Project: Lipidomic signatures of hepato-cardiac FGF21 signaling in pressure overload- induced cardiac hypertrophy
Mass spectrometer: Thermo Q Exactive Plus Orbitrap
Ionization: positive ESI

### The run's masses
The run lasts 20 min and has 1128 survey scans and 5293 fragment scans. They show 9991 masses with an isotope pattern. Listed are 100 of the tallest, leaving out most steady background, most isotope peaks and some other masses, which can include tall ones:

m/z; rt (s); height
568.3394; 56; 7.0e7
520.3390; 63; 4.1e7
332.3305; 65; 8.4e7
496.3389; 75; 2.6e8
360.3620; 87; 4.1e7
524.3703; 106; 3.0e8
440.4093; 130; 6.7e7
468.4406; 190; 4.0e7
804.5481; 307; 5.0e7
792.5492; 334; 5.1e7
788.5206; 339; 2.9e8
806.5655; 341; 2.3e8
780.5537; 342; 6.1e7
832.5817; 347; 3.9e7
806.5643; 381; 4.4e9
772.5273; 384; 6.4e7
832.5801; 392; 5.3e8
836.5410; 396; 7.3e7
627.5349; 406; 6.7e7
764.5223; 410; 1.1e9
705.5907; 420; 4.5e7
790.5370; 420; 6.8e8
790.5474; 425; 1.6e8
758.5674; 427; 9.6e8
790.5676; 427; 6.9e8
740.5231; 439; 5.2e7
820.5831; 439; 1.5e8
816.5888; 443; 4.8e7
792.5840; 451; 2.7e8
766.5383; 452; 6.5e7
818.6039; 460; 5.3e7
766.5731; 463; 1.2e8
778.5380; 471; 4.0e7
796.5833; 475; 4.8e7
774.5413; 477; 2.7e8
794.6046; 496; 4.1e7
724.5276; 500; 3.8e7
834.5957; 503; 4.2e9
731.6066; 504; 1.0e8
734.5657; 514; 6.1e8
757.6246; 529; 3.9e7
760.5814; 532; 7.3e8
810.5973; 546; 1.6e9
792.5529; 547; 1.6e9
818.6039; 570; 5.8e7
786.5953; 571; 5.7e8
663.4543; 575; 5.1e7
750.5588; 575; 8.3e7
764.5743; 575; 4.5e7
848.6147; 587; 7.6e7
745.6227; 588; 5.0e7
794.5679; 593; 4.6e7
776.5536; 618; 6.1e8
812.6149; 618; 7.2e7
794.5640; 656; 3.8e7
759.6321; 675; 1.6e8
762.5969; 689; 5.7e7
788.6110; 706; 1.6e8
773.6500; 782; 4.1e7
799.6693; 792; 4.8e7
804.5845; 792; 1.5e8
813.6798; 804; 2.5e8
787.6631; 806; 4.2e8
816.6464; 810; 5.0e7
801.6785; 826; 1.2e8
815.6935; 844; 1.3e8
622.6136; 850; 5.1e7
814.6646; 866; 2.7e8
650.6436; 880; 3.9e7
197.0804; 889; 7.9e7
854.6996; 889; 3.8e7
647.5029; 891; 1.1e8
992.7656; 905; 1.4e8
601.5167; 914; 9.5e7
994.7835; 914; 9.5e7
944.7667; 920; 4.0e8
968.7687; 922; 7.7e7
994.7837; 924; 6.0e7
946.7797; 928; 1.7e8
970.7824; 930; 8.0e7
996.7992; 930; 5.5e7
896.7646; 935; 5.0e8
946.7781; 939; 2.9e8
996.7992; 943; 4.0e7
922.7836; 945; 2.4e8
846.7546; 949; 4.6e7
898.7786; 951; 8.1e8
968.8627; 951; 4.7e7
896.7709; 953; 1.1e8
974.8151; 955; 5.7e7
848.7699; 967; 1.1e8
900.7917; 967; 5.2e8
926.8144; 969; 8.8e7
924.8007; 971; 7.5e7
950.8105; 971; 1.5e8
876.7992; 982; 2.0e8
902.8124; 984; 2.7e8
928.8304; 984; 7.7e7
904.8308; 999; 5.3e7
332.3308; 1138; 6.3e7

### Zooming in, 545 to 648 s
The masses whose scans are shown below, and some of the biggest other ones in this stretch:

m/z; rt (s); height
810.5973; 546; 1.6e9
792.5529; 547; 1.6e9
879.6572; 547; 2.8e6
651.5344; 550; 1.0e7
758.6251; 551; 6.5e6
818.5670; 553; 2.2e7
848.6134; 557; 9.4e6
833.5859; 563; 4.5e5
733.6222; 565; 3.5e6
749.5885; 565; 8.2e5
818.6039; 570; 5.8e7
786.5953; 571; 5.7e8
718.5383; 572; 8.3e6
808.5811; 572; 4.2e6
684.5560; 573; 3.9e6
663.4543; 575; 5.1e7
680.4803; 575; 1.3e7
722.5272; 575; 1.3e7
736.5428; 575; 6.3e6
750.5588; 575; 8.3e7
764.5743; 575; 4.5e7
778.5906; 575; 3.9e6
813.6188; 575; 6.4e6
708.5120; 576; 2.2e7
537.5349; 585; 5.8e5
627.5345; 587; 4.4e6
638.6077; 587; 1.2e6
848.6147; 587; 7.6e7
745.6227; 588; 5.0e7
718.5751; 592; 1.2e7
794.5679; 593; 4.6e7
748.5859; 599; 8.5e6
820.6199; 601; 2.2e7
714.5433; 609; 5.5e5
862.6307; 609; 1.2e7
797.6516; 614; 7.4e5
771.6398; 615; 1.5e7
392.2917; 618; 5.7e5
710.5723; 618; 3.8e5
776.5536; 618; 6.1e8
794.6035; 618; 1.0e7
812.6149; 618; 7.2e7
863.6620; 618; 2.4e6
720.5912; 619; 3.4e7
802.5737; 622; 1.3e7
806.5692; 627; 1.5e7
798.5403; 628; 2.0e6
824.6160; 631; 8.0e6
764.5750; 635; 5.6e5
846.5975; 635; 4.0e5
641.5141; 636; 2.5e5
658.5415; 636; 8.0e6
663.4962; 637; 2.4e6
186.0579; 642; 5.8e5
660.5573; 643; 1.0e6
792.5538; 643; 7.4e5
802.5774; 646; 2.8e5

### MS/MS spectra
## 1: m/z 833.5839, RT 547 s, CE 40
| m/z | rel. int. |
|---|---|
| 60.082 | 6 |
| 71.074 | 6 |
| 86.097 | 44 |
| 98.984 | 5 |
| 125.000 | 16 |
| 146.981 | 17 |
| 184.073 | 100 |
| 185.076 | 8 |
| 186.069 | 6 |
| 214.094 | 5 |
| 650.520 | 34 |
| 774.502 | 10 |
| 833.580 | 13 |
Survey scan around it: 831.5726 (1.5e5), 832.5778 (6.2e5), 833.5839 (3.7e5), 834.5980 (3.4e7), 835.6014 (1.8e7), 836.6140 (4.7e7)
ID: Fragments with one fitting formula: 86.097 C5H12N+, 60.082 C3H10N+.

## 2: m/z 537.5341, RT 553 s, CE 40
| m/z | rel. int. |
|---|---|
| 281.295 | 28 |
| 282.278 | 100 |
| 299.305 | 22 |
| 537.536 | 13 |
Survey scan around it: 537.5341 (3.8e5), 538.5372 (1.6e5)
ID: Tentatively N-[2-(hexadecanoylamino)ethyl]hexadecanamide, CCCCCCCCCCCCCCCC(=O)NCCNC(=O)CCCCCCCCCCCCCCC or a related isomer (C34H68N2O2, [M+H]+). Estimated probability 0.51. Class: Fatty Acyls.
Possible structures for C34H68N2O2 [M+H]+ (probability):
  N-[2-(hexadecanoylamino)ethyl]hexadecanamide, CCCCCCCCCCCCCCCC(=O)NCCNC(=O)CCCCCCCCCCCCCCC: 0.47
  2-hexyl-N-[2-(2-hexyldecanoylamino)ethyl]decanamide, CCCCCCCCC(CCCCCC)C(=O)NCCNC(=O)C(CCCCCC)CCCCCCCC: 0.04
  none of these: 0.49
Assigned peaks:
  537.536 C34H69N2O2+ (precursor)
  299.305 C18H39N2O+
  282.278 C18H36NO+
  281.295 C18H37N2+

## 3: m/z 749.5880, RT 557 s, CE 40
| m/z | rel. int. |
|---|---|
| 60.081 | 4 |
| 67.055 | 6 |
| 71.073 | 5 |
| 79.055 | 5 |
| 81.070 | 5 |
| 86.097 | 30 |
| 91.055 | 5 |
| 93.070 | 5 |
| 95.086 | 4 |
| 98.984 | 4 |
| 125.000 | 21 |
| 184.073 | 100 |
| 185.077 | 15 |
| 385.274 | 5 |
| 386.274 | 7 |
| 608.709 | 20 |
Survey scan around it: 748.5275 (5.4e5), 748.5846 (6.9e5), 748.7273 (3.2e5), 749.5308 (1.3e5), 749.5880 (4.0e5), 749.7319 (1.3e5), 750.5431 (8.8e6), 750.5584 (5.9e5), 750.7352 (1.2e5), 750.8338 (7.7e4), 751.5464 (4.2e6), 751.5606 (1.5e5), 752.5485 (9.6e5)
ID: Lipid PC 33:0 (C41H82NO8P, [M+H]+); chains and positions are not fixed. What was isolated is the M+1 isotope of that ion. Estimated probability 0.92.

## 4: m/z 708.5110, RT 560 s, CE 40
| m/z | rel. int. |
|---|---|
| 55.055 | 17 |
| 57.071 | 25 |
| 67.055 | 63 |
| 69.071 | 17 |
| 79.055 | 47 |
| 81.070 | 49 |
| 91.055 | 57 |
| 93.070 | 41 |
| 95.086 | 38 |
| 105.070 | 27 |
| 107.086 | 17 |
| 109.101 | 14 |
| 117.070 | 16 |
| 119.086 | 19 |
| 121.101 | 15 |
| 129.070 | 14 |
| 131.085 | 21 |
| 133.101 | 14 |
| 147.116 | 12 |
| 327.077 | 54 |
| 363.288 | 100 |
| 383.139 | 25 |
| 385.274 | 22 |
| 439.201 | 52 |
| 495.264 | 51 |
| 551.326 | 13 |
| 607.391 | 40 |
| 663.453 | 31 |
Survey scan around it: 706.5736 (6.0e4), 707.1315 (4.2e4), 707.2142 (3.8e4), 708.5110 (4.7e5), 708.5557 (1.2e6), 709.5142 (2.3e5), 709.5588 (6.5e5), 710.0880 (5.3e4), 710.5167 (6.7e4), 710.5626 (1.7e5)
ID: Mass differences fit C2H7N to 663.453. Fragments with one fitting formula: 133.101 C10H13+, 131.085 C10H11+, 129.070 C10H9+, 121.101 C9H13+, 119.086 C9H11+, 117.070 C9H9+, 109.101 C8H13+, 107.086 C8H11+, 105.070 C8H9+, 95.086 C7H11+, 93.070 C7H9+, 91.055 C7H7+, 81.070 C6H9+, 79.055 C6H7+, 69.071 C5H9+, 67.055 C5H7+, 57.071 C4H9+, 55.055 C4H7+. Commonly read as 91.055 (benzyl or tropylium), though other structures fit. The spectrum may be mixed.

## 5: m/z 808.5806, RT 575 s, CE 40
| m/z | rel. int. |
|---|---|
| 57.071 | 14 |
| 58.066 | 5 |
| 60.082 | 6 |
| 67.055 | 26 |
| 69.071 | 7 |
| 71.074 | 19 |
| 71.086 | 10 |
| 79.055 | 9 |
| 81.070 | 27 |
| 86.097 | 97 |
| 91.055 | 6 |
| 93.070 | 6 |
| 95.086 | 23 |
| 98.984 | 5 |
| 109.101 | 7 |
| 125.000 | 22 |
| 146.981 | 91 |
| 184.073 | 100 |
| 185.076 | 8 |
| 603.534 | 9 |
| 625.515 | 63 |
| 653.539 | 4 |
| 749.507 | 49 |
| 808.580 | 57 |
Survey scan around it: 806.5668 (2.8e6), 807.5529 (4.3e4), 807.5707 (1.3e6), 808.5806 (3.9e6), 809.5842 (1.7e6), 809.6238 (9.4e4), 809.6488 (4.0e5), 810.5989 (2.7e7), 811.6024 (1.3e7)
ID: Tentative composition C44H84NNaO8P+. Estimated probability 0.52.
Assigned peaks:
  808.580 C44H84NNaO8P+ (precursor)
  749.507 C41H75NaO8P+
  146.981 C2H5NaO4P+
  109.101 C8H13+
  95.086 C7H11+
  93.070 C7H9+
  91.055 C7H7+
  86.097 C5H12N+
  81.070 C6H9+
  79.055 C6H7+
  71.086 C5H11+
  69.071 C5H9+
  67.055 C5H7+
  60.082 C3H10N+
  58.066 C3H8N+
  57.071 C4H9+

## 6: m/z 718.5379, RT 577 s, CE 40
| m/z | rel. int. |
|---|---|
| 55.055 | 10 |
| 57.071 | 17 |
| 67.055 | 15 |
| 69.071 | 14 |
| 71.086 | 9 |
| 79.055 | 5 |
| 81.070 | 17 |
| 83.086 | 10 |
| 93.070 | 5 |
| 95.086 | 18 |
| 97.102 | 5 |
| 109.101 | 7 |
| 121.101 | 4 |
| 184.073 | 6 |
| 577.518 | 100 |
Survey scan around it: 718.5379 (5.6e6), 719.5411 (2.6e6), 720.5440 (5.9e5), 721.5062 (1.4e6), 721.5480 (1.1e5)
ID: Composition C39H77NO8P+; not identified further. Estimated probability 1.00.
Assigned peaks:
  577.518 C37H69O4+
  121.101 C9H13+
  109.101 C8H13+
  97.102 C7H13+
  95.086 C7H11+
  93.070 C7H9+
  83.086 C6H11+
  81.070 C6H9+
  79.055 C6H7+
  71.086 C5H11+
  69.071 C5H9+
  67.055 C5H7+
  57.071 C4H9+
  55.055 C4H7+

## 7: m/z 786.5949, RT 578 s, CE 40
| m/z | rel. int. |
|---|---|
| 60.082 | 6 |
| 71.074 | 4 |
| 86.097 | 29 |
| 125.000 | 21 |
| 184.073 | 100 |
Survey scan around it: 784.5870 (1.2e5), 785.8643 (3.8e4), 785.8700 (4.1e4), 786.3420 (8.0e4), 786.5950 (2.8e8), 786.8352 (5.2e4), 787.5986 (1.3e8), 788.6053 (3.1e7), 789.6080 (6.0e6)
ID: Composition C44H85NO8P+; not identified further. Estimated probability 1.00. Class: Glycerophospholipids.
Assigned peaks:
  184.073 C5H15NO4P+
  125.000 C2H6O4P+
  86.097 C5H12N+
  60.082 C3H10N+

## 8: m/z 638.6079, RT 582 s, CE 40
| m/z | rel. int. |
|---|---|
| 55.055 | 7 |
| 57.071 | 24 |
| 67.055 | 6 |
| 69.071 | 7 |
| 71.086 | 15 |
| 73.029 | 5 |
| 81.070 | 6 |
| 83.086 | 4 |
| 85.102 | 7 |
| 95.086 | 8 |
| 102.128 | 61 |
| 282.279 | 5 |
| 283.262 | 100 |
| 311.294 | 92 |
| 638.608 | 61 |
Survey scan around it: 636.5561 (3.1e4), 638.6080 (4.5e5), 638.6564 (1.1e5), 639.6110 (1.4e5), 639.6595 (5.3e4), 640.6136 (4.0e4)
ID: Composition C40H80NO4+; not identified further. Estimated probability 0.95.
Assigned peaks:
  638.608 C40H80NO4+ (precursor)
  311.294 C20H39O2+
  283.262 C18H35O2+
  282.279 C18H36NO+
  95.086 C7H11+
  85.102 C6H13+
  83.086 C6H11+
  81.070 C6H9+
  73.029 C3H5O2+
  71.086 C5H11+
  69.071 C5H9+
  67.055 C5H7+
  57.071 C4H9+
  55.055 C4H7+

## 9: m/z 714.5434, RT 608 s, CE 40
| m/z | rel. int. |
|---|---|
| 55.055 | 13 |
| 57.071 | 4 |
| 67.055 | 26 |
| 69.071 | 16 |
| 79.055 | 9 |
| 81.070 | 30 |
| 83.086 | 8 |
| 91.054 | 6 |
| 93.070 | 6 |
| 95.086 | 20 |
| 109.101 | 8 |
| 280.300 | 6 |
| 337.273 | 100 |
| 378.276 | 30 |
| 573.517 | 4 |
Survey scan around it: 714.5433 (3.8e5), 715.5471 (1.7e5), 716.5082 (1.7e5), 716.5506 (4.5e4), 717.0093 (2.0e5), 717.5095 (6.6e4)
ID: Composition C40H77NO7P+; not identified further. Estimated probability 0.98.
Assigned peaks:
  378.276 C19H41NO4P+
  337.273 C21H37O3+
  280.300 C19H38N+
  109.101 C8H13+
  95.086 C7H11+
  93.070 C7H9+
  91.054 C7H7+
  83.086 C6H11+
  81.070 C6H9+
  79.055 C6H7+
  69.071 C5H9+
  67.055 C5H7+
  57.071 C4H9+
  55.055 C4H7+

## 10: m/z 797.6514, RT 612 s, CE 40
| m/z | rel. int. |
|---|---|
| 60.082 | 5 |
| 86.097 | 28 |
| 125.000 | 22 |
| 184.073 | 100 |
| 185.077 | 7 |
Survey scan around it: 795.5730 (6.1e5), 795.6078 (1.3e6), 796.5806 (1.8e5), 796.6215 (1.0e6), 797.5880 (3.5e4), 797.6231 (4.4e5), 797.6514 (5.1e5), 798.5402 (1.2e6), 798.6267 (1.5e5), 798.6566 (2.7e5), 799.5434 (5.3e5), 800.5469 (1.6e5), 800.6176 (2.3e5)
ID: Composition C46H90N2O6P+; not identified further. Estimated probability 0.98. Class: Sphingolipids.
Assigned peaks:
  184.073 C5H15NO4P+
  125.000 C2H6O4P+
  86.097 C5H12N+
  60.082 C3H10N+

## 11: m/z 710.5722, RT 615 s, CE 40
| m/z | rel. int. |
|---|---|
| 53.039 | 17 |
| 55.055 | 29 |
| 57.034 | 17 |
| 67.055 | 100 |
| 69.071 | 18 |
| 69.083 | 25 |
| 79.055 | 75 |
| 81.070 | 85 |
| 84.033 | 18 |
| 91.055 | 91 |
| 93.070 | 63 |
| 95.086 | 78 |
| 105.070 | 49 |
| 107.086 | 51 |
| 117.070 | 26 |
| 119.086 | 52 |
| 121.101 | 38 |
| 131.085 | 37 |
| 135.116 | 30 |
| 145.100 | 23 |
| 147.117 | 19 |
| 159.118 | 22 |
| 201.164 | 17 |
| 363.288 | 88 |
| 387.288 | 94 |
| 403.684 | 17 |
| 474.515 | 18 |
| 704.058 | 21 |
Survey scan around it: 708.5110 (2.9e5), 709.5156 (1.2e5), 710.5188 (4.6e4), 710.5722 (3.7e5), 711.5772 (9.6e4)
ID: Tentative composition C45H76NO5+.
Assigned peaks:
  387.288 C25H39O3+
  201.164 C15H21+
  159.118 C12H15+
  147.117 C11H15+
  135.116 C10H15+
  131.085 C10H11+
  121.101 C9H13+
  119.086 C9H11+
  117.070 C9H9+
  107.086 C8H11+
  105.070 C8H9+
  95.086 C7H11+
  93.070 C7H9+
  91.055 C7H7+
  81.070 C6H9+
  79.055 C6H7+
  69.071 C5H9+
  67.055 C5H7+
  57.034 C3H5O+
  55.055 C4H7+
  53.039 C4H5+

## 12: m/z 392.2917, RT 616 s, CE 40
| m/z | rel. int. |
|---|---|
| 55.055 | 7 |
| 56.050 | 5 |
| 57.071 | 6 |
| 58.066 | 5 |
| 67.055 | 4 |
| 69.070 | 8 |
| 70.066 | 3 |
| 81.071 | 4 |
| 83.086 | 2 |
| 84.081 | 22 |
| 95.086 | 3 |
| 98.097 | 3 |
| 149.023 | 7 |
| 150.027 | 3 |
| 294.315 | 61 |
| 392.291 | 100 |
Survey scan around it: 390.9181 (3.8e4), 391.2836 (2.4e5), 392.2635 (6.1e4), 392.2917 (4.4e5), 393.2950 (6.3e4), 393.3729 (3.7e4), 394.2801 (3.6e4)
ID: Composition C20H43NO4P+; not identified further. Estimated probability 0.95.
Assigned peaks:
  392.291 C20H43NO4P+ (precursor)
  294.315 C20H40N+
  98.097 C6H12N+
  95.086 C7H11+
  84.081 C5H10N+
  83.086 C6H11+
  81.071 C6H9+
  70.066 C4H8N+
  69.070 C5H9+
  67.055 C5H7+
  58.066 C3H8N+
  57.071 C4H9+
  56.050 C3H6N+
  55.055 C4H7+

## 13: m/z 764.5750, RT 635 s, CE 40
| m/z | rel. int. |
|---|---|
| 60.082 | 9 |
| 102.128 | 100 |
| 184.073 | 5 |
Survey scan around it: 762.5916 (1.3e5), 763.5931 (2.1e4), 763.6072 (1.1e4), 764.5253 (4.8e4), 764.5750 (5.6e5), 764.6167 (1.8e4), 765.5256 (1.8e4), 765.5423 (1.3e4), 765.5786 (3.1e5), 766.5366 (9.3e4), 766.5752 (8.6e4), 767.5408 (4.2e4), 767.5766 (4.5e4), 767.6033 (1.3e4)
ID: Fragments with one fitting formula: 102.128 C6H16N+, 60.082 C3H10N+.

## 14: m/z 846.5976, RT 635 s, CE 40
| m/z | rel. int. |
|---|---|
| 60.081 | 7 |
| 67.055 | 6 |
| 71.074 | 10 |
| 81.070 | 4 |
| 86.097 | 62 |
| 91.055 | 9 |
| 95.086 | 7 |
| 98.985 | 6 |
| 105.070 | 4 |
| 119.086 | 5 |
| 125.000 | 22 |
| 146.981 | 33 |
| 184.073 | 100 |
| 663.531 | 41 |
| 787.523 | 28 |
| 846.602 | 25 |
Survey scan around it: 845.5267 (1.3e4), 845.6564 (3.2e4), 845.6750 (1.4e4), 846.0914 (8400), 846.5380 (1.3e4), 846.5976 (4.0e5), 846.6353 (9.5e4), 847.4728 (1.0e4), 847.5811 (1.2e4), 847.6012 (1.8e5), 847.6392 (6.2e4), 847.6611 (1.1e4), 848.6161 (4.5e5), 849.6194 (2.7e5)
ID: Composition C47H86NNaO8P+; not identified further. Estimated probability 0.92.
Assigned peaks:
  846.602 C47H86NNaO8P+ (precursor)
  787.523 C44H77NaO8P+
  146.981 C2H5NaO4P+
  119.086 C9H11+
  105.070 C8H9+
  95.086 C7H11+
  91.055 C7H7+
  86.097 C5H12N+
  81.070 C6H9+
  67.055 C5H7+
  60.081 C3H10N+

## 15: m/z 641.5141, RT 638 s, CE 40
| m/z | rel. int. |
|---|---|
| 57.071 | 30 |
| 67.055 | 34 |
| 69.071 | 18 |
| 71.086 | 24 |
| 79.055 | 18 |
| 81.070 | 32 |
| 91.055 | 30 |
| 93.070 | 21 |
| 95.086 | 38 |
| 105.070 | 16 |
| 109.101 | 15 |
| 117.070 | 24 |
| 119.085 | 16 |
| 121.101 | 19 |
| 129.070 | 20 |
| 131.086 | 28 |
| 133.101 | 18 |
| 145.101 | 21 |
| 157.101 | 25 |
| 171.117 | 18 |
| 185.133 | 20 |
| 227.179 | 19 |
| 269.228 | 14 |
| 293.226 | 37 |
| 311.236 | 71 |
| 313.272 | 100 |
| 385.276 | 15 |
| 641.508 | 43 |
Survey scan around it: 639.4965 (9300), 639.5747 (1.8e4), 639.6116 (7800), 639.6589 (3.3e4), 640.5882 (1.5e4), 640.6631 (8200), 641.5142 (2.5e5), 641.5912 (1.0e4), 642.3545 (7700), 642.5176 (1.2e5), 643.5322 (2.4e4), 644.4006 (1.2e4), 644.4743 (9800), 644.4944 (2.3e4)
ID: Composition C41H69O5+; not identified further. Estimated probability 0.99. Class: Glycerolipids.
Assigned peaks:
  641.508 C41H69O5+ (precursor)
  385.276 C25H37O3+
  293.226 C22H29+
  269.228 C20H29+
  227.179 C17H23+
  185.133 C14H17+
  171.117 C13H15+
  157.101 C12H13+
  145.101 C11H13+
  133.101 C10H13+
  131.086 C10H11+
  129.070 C10H9+
  121.101 C9H13+
  119.085 C9H11+
  117.070 C9H9+
  109.101 C8H13+
  105.070 C8H9+
  95.086 C7H11+
  93.070 C7H9+
  91.055 C7H7+
  81.070 C6H9+
  79.055 C6H7+
  71.086 C5H11+
  69.071 C5H9+
  67.055 C5H7+
  57.071 C4H9+

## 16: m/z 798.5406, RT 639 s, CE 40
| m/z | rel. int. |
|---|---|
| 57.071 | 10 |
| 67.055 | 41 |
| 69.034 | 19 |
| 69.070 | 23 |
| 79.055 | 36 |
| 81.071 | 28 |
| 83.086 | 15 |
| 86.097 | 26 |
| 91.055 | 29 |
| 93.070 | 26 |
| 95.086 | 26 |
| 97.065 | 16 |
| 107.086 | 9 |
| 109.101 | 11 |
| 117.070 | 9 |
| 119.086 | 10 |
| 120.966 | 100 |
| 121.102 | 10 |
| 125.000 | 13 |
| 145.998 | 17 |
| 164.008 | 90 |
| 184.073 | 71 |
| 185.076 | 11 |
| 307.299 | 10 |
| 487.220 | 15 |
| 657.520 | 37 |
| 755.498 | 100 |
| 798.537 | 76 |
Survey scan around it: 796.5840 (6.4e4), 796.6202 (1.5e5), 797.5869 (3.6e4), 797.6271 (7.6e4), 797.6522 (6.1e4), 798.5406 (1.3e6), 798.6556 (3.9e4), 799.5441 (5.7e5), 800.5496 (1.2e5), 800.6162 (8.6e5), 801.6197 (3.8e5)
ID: Fragments with one fitting formula: 121.102 C9H13+, 119.086 C9H11+, 117.070 C9H9+, 109.101 C8H13+, 107.086 C8H11+, 97.065 C6H9O+, 95.086 C7H11+, 93.070 C7H9+, 91.055 C7H7+, 86.097 C5H12N+, 83.086 C6H11+, 81.071 C6H9+, 79.055 C6H7+, 69.070 C5H9+, 69.034 C4H5O+, 67.055 C5H7+, 57.071 C4H9+. Commonly read as 91.055 (benzyl or tropylium), though other structures fit.

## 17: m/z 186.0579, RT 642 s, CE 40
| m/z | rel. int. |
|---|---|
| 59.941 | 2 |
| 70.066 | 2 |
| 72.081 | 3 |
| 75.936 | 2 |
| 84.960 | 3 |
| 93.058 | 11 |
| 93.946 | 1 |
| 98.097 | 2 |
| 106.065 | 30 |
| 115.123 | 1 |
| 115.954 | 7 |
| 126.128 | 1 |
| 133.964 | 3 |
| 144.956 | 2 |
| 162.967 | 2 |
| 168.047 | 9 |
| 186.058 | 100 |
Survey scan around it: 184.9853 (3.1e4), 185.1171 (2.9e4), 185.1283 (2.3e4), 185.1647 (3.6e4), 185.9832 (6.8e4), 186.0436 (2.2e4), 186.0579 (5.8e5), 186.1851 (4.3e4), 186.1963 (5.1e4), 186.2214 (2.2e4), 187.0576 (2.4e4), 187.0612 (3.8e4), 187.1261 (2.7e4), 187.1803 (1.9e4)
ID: Tentative composition C8H12NO2S+. The call may need more than this one scan. Estimated probability 0.56.
Assigned peaks:
  186.058 C8H12NO2S+ (precursor)
  168.047 C8H10NOS+
  106.065 C7H8N+
  98.097 C6H12N+
  93.058 C6H7N+•
  72.081 C4H10N+
  70.066 C4H8N+

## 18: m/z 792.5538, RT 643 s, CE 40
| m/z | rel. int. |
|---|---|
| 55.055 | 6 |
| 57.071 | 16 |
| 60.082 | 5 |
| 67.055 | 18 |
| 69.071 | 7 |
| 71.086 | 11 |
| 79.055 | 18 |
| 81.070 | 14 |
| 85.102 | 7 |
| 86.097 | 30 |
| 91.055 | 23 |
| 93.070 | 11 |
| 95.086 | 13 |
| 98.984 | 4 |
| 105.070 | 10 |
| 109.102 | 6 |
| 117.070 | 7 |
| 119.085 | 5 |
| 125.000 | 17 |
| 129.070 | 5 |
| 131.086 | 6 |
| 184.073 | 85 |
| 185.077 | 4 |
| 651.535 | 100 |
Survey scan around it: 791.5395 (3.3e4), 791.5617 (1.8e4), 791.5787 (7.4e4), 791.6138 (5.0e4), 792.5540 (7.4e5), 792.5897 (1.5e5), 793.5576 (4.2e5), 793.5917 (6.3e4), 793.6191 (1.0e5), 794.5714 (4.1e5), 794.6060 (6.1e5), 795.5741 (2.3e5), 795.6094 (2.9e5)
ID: Tentative composition C45H79NO8P+. Estimated probability 0.85. Class: Glycerophospholipids.
Assigned peaks:
  184.073 C5H15NO4P+
  131.086 C10H11+
  129.070 C10H9+
  125.000 C2H6O4P+
  119.085 C9H11+
  117.070 C9H9+
  109.102 C8H13+
  105.070 C8H9+
  98.984 H4O4P+
  95.086 C7H11+
  93.070 C7H9+
  91.055 C7H7+
  86.097 C5H12N+
  85.102 C6H13+
  81.070 C6H9+
  79.055 C6H7+
  71.086 C5H11+
  69.071 C5H9+
  67.055 C5H7+
  60.082 C3H10N+
  57.071 C4H9+
  55.055 C4H7+

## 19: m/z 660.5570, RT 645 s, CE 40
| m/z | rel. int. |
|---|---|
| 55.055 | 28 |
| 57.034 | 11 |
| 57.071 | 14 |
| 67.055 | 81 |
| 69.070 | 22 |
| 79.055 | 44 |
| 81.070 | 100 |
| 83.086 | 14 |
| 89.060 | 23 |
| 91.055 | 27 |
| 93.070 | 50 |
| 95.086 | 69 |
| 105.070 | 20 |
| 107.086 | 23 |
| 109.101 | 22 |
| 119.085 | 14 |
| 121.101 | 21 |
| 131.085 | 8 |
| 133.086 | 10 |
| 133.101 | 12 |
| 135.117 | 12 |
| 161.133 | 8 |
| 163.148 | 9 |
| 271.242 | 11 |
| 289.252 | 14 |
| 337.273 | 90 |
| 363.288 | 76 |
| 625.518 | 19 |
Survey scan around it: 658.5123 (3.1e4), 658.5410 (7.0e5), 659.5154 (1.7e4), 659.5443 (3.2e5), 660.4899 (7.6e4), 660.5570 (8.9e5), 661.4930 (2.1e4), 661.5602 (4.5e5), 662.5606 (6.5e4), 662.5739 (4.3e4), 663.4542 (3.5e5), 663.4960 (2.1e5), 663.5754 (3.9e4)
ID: DG 18:2_20:3, C41H70O5, [M+NH4]+; diacylglycerol by its class-specific fragments. Chain lengths come from the fragments; sn-positions and double-bond positions are open.
Assigned peaks:
  625.518 C41H69O4+
  337.273 C21H37O3+
  289.252 C20H33O+
  271.242 C20H31+
  163.148 C12H19+
  161.133 C12H17+
  135.117 C10H15+
  133.101 C10H13+
  131.085 C10H11+
  121.101 C9H13+
  119.085 C9H11+
  109.101 C8H13+
  107.086 C8H11+
  105.070 C8H9+
  95.086 C7H11+
  93.070 C7H9+
  91.055 C7H7+
  83.086 C6H11+
  81.070 C6H9+
  79.055 C6H7+
  69.070 C5H9+
  67.055 C5H7+
  57.071 C4H9+
  57.034 C3H5O+
  55.055 C4H7+

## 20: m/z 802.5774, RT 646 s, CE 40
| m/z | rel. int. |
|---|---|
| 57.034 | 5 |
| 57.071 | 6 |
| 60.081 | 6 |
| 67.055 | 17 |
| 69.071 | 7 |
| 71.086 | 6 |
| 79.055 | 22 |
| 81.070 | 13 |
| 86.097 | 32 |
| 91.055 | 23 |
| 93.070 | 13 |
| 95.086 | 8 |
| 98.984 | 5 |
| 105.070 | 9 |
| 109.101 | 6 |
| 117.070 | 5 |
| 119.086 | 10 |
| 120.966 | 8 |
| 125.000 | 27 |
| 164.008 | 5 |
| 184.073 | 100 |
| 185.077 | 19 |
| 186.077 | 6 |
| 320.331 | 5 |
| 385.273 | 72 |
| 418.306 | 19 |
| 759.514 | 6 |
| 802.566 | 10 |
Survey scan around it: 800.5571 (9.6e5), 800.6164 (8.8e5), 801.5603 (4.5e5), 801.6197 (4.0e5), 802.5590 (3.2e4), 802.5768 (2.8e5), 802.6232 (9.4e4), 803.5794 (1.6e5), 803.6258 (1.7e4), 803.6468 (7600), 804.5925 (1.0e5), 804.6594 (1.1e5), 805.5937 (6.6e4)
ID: Composition C47H81NO7P+; not identified further. Estimated probability 0.94. Class: Glycerophospholipids. This scan alone may not settle the call.
Assigned peaks:
  320.331 C22H42N+
  184.073 C5H15NO4P+
  125.000 C2H6O4P+
  119.086 C9H11+
  117.070 C9H9+
  109.101 C8H13+
  105.070 C8H9+
  98.984 H4O4P+
  95.086 C7H11+
  93.070 C7H9+
  91.055 C7H7+
  86.097 C5H12N+
  81.070 C6H9+
  79.055 C6H7+
  71.086 C5H11+
  69.071 C5H9+
  67.055 C5H7+
  60.081 C3H10N+
  57.071 C4H9+
  57.034 C3H5O+

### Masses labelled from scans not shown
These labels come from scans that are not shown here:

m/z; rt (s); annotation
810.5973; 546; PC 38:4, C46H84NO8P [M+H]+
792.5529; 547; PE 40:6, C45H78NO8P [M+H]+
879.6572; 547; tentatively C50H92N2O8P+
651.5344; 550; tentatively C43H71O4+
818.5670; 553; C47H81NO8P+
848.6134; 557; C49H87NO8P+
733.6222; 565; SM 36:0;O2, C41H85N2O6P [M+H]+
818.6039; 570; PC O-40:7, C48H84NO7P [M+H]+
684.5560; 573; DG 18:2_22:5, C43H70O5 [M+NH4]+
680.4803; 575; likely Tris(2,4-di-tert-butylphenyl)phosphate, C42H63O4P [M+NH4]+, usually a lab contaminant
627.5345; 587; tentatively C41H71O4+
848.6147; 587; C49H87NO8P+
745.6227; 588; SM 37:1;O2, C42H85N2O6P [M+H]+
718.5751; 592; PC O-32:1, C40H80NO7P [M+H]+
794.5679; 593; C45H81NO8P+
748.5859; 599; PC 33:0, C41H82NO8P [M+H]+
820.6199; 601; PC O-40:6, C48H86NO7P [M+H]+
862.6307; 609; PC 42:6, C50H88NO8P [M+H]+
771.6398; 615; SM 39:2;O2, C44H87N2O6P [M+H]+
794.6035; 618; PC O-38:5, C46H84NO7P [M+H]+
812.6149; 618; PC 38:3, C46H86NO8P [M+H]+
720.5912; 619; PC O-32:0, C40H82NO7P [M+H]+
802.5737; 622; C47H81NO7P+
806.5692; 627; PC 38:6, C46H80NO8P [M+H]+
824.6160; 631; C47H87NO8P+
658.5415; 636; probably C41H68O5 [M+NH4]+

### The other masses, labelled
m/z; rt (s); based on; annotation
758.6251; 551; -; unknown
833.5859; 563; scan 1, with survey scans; probably an isotope peak of 832.5819
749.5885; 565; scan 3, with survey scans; probably an isotope peak of 748.5854
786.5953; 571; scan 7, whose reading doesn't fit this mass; unknown
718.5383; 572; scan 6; C39H77NO8P+
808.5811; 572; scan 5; tentatively C44H84NNaO8P+
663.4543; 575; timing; probably [M+H]+ of the molecule that gives 680.4803 (likely Tris(2,4-di-tert-butylphenyl)phosphate), usually a lab contaminant
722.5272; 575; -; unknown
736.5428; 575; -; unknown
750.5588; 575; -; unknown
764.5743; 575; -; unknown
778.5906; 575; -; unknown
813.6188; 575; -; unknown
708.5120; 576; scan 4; unknown
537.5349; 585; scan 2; tentatively N-[2-(hexadecanoylamino)ethyl]hexadecanamide or an isomer, C34H68N2O2 [M+H]+, usually a lab contaminant
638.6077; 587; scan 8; C40H80NO4+
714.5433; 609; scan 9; C40H77NO7P+
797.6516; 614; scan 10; C46H90N2O6P+
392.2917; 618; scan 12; C20H43NO4P+
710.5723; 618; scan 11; tentatively C45H76NO5+
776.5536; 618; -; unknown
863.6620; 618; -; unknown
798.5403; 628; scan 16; unknown
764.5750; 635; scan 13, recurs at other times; unknown (perhaps background, or a peak's tail)
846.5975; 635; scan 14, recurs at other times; C47H86NNaO8P+ (perhaps background, or a peak's tail)
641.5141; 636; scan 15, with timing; probably [M+H]+ of the molecule that gives 658.5415 (C41H68O5)
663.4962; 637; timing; probably [M+Na]+ of the molecule that gives 658.5415 (C41H68O5)
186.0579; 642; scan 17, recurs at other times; tentatively C8H12NO2S+ (perhaps background, or a peak's tail)
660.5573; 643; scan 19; DG 18:2_20:3, C41H70O5 [M+NH4]+
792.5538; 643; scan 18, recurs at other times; tentatively C45H79NO8P+ (perhaps background, or a peak's tail)
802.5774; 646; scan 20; probably C47H81NO7P+

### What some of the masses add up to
- At 575 s, 2 masses probably come from one molecule, likely Tris(2,4-di-tert-butylphenyl)phosphate (C42H63O4P), usually a lab contaminant: 680.4803 [M+NH4]+ and 663.4543 [M+H]+.
- At 636 s, 3 masses probably come from one molecule, C41H68O5: 658.5415 [M+NH4]+, 641.5141 [M+H]+ and 663.4962 [M+Na]+.